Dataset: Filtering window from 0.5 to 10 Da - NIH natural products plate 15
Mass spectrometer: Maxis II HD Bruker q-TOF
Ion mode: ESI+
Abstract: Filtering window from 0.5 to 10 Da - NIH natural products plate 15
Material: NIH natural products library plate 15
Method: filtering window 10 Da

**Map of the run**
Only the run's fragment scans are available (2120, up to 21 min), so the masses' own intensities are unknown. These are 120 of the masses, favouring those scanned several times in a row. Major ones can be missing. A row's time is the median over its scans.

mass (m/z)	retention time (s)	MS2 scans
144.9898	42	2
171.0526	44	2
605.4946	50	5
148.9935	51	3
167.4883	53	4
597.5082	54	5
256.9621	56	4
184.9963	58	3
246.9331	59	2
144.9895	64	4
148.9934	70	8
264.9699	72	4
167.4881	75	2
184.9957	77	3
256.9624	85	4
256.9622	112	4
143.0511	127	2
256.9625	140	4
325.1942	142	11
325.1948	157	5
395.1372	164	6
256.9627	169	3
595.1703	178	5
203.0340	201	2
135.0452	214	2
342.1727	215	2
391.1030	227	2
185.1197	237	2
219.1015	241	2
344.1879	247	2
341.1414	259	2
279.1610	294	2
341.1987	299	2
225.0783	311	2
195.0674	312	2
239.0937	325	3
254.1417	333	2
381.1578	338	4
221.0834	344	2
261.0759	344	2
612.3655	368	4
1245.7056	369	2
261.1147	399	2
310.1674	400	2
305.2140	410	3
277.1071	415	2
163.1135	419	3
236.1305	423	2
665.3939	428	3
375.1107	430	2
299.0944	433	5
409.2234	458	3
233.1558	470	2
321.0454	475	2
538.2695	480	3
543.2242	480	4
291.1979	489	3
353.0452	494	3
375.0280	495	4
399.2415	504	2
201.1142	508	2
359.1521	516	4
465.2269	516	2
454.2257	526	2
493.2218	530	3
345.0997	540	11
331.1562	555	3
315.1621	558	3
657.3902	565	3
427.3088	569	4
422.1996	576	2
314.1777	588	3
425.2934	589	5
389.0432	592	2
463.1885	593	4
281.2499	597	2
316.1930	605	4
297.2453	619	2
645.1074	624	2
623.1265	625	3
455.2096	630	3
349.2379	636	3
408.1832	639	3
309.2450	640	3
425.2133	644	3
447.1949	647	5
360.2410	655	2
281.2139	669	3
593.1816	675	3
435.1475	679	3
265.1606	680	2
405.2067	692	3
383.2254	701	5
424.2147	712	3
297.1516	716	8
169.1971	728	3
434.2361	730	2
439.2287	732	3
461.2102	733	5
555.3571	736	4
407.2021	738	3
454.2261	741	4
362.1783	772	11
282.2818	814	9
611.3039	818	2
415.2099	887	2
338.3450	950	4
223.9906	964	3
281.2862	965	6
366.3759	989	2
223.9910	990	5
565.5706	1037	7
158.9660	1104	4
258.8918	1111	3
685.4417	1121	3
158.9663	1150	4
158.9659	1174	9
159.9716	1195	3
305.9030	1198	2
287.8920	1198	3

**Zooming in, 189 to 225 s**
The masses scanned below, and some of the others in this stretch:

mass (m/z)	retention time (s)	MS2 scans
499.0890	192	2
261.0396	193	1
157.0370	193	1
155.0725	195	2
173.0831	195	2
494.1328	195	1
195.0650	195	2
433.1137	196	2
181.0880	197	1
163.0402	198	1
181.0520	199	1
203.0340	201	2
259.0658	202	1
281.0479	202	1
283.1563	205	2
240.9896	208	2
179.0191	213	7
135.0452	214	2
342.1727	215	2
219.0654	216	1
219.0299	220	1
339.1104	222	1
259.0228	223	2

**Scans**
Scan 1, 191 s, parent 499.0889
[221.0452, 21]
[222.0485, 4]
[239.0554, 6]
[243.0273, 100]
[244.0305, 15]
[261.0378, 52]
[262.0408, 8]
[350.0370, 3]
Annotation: Tentative composition C22H20NaO12+.
Peak assignments: m/z 221.0452 C11H9O5+; m/z 239.0554 C11H11O6+; m/z 243.0273 C11H8NaO5+; m/z 261.0378 C11H10NaO6+

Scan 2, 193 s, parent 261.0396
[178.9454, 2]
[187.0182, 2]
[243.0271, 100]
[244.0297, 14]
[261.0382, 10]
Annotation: Losses from the precursor: H2O to 243.0271. Candidate ion formulas, none certain: C6H14O9P+ 0.58; C8H14KO7+ 0.11. If right, neutral C6H13O9P, [M+H]+.

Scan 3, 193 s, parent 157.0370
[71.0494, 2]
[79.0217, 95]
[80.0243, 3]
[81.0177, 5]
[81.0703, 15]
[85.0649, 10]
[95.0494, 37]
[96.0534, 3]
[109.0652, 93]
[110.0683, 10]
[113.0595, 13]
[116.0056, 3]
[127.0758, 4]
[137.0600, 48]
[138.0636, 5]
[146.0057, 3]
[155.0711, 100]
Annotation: The ion is C4H13O2S2+. This scan alone may not settle the call. Much of the strong signal is not assigned to this ion.

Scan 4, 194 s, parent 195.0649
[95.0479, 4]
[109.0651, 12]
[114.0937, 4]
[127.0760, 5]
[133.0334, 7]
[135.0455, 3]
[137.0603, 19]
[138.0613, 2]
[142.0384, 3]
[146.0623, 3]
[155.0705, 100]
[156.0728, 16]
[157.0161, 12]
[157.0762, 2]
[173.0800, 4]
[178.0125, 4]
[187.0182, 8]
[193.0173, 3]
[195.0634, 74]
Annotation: Ion C8H12NaO4+, likely [M+Na]+ of C8H12O4; structure open. This ion alone may not settle the call.
Peak assignments: m/z 109.0651 C7H9O+; m/z 127.0760 C7H11O2+; m/z 137.0603 C8H9O2+; m/z 155.0705 C8H11O3+; m/z 195.0634 precursor

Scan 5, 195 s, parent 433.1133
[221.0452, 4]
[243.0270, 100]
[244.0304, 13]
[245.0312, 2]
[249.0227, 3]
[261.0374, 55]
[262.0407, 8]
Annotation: Candidate ion formulas, none certain: C17H25N2O7S2+ 0.26.

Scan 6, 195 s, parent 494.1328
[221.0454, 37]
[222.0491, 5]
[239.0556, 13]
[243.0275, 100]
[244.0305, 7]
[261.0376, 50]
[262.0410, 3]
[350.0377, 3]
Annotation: Tentative composition C22H24NO12+. This ion alone may not settle the call.

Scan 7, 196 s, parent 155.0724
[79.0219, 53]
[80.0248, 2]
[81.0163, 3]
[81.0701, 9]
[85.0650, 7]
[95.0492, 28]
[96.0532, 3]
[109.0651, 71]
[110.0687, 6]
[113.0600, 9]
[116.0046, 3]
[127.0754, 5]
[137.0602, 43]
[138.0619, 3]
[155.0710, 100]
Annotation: Appears at about the same time as scan 4, and together they fit one molecule, C8H12O4, as [M+Na]+ there and [M+H-H2O]+ here. That would make the ion C8H11O3+.
Peak assignments: m/z 81.0701 C6H9+; m/z 85.0650 C5H9O+; m/z 95.0492 C6H7O+; m/z 109.0651 C7H9O+; m/z 113.0600 C6H9O2+; m/z 127.0754 C7H11O2+; m/z 137.0602 C8H9O2+; m/z 155.0710 precursor

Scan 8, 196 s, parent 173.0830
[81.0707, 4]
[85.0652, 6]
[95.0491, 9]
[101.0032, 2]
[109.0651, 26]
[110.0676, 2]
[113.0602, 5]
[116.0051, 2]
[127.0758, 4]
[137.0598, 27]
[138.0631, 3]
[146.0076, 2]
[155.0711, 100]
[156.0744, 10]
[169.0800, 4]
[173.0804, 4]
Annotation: Comes out with scan 4, and the two masses fit one molecule, C8H12O4, as [M+Na]+ there and [M+H]+ here. So this ion is probably C8H13O4+.
Peak assignments: m/z 85.0652 C5H9O+; m/z 95.0491 C6H7O+; m/z 109.0651 C7H9O+; m/z 113.0602 C6H9O2+; m/z 127.0758 C7H11O2+; m/z 137.0598 C8H9O2+; m/z 155.0711 C8H11O3+; m/z 173.0804 precursor

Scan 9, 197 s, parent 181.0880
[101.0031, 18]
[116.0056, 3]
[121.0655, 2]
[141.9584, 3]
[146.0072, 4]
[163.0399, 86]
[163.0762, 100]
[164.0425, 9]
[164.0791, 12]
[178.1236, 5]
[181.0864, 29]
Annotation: Ion C10H13O3+, likely [M+H]+ of C10H12O3; structure open.

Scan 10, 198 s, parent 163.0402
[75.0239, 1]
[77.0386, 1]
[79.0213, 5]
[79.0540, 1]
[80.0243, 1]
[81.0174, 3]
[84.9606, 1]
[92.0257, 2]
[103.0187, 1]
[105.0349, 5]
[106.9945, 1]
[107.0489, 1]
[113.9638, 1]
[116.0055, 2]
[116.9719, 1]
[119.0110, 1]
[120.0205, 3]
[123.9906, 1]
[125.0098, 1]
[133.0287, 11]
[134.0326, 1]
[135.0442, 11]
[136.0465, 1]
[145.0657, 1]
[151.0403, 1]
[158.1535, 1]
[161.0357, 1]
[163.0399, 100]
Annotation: The ion is C9H7O3+. Possibly formed in the source.
Peak assignments: m/z 77.0386 C6H5+; m/z 79.0540 C6H7+; m/z 92.0257 C6H4O+•; m/z 107.0489 C7H7O+; m/z 120.0205 C7H4O2+•; m/z 133.0287 C8H5O2+; m/z 135.0442 C8H7O2+

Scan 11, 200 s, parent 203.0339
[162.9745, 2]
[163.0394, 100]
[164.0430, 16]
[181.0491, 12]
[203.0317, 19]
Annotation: [M+Na]+ of C9H8O4; a weak lead is Caffeic acid, O=C(O)C=Cc1ccc(O)c(O)c1 or something close to it.
Ranked candidates for C9H8O4 [M+Na]+: Caffeic acid, O=C(O)C=Cc1ccc(O)c(O)c1 21%; not listed 79%
Peak assignments: m/z 163.0394 C9H7O3+; m/z 203.0317 precursor

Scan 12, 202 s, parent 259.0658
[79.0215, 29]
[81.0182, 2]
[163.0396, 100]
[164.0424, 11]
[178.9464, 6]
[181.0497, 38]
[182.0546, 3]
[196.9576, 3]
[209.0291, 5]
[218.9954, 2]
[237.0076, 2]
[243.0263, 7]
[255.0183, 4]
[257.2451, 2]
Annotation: Candidate ion formulas, none certain: C11H15O5S+ 0.22.

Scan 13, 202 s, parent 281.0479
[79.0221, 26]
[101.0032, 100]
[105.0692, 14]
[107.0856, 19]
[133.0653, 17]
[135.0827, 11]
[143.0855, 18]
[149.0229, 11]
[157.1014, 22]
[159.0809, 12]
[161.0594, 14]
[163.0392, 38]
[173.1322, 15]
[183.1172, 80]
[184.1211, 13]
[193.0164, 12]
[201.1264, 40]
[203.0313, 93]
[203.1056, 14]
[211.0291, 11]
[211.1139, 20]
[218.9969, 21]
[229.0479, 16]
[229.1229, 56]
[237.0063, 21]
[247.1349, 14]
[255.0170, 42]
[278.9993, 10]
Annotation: Probably not a sample metabolite as such: calcium adduct ion, CaC9H18O5Cl+.

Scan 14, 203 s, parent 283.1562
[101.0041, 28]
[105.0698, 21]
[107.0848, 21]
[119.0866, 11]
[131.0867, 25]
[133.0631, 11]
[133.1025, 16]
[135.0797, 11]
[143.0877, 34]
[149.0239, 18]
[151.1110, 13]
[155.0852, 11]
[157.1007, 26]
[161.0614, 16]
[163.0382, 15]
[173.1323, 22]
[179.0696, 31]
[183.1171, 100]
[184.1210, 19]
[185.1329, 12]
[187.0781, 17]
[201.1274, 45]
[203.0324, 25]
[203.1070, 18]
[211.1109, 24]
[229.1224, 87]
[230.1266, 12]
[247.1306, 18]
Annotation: Ion C15H23O5+, likely [M+H]+ of C15H22O5; structure open. Class: Prenol lipids.
Peak assignments: m/z 105.0698 C8H9+; m/z 107.0848 C8H11+; m/z 119.0866 C9H11+; m/z 131.0867 C10H11+; m/z 149.0239 C8H5O3+; m/z 155.0852 C12H11+; m/z 157.1007 C12H13+; m/z 173.1323 C13H17+; m/z 183.1171 C14H15+; m/z 185.1329 C14H17+; m/z 201.1274 C14H17O+; m/z 203.1070 C13H15O2+; m/z 229.1224 C15H17O2+

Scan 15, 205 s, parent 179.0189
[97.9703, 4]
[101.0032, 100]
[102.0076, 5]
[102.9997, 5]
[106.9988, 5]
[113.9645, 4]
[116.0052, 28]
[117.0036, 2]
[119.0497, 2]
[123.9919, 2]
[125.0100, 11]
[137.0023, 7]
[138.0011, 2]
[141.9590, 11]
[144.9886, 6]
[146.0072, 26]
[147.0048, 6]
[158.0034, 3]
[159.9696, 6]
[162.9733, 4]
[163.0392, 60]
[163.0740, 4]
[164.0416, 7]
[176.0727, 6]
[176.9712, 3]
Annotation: The ion is C4H12NaO2S2+. This scan alone may not settle the call.

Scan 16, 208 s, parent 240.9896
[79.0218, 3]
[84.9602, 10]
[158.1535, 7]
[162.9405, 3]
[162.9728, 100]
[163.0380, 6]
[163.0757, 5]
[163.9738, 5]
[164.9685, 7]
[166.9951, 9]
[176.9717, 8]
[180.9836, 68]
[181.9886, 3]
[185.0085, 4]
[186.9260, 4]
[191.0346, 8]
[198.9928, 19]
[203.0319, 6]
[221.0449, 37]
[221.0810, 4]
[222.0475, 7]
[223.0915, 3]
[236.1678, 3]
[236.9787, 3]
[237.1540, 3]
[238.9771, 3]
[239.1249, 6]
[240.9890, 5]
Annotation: Likely inorganic or metal-containing ion. This scan alone may not settle the call.

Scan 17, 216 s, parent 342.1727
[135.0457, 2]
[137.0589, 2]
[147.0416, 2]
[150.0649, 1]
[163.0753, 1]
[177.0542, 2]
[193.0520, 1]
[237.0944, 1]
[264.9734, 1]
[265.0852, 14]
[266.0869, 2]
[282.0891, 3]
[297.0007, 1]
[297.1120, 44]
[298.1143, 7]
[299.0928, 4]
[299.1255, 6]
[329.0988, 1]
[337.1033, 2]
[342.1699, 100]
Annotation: Tentative composition C20H24NO4+. This scan alone may not settle the call.
Peak assignments: m/z 177.0542 C10H9O3+; m/z 265.0852 C17H13O3+; m/z 297.1120 C18H17O4+; m/z 342.1699 precursor

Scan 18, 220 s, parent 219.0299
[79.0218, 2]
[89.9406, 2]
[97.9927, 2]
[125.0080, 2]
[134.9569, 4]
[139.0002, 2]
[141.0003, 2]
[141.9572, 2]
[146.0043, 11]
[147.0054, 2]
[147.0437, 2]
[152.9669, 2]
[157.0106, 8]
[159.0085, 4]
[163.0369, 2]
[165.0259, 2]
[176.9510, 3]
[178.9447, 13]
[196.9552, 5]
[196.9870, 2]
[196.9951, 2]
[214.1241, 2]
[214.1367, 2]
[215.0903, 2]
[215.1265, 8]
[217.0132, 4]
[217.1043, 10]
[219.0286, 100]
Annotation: Losses from the precursor: C2H4O2 to 159.0085.

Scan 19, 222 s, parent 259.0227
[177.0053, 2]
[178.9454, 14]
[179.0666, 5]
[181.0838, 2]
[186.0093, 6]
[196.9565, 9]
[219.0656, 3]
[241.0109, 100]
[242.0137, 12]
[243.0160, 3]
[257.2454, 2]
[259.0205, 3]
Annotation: Losses from the precursor: H2O to 241.0109. Candidate ion formulas, none certain: C6H12O9P+ 0.31; C8H7N2O8+ 0.09.

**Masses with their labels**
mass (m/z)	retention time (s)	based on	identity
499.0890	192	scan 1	tentatively C22H20NaO12+
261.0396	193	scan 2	unassigned
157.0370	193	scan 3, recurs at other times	probably C4H13O2S2+ (the spectrum may be mixed) (perhaps background, or a peak's tail)
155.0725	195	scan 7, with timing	probably [M+H-H2O]+ of the molecule that gives 173.0831 (C8H12O4)
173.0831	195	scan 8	probably C8H12O4 [M+H]+
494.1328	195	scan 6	tentatively C22H24NO12+
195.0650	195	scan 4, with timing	probably [M+Na]+ of the molecule that gives 173.0831 (C8H12O4)
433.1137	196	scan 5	unassigned
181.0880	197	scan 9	probably C10H12O3 [M+H]+
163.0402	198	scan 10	C9H7O3+
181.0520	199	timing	probably [M+H]+ of the molecule that gives 203.0340 (tentatively Caffeic acid or an isomer)
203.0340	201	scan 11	tentatively Caffeic acid or an isomer, C9H8O4 [M+Na]+
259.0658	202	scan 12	unassigned
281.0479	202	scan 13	probably a calcium adduct ion
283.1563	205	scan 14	probably C15H22O5 [M+H]+
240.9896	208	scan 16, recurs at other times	probably an inorganic or metal-containing ion (perhaps background, or a peak's tail)
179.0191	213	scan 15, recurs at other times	probably C4H12NaO2S2+ (perhaps background, or a peak's tail)
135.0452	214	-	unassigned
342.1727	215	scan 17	tentatively C20H24NO4+
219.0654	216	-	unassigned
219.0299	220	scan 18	unassigned
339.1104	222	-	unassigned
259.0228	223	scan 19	unassigned

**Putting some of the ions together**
- At 195 s, 3 masses probably come from one molecule, C8H12O4: 173.0831 [M+H]+, 195.0650 [M+Na]+ and 155.0725 [M+H-H2O]+.
- At 201 s, 2 masses probably come from one molecule, tentatively Caffeic acid or an isomer (C9H8O4): 203.0340 [M+Na]+ and 181.0520 [M+H]+.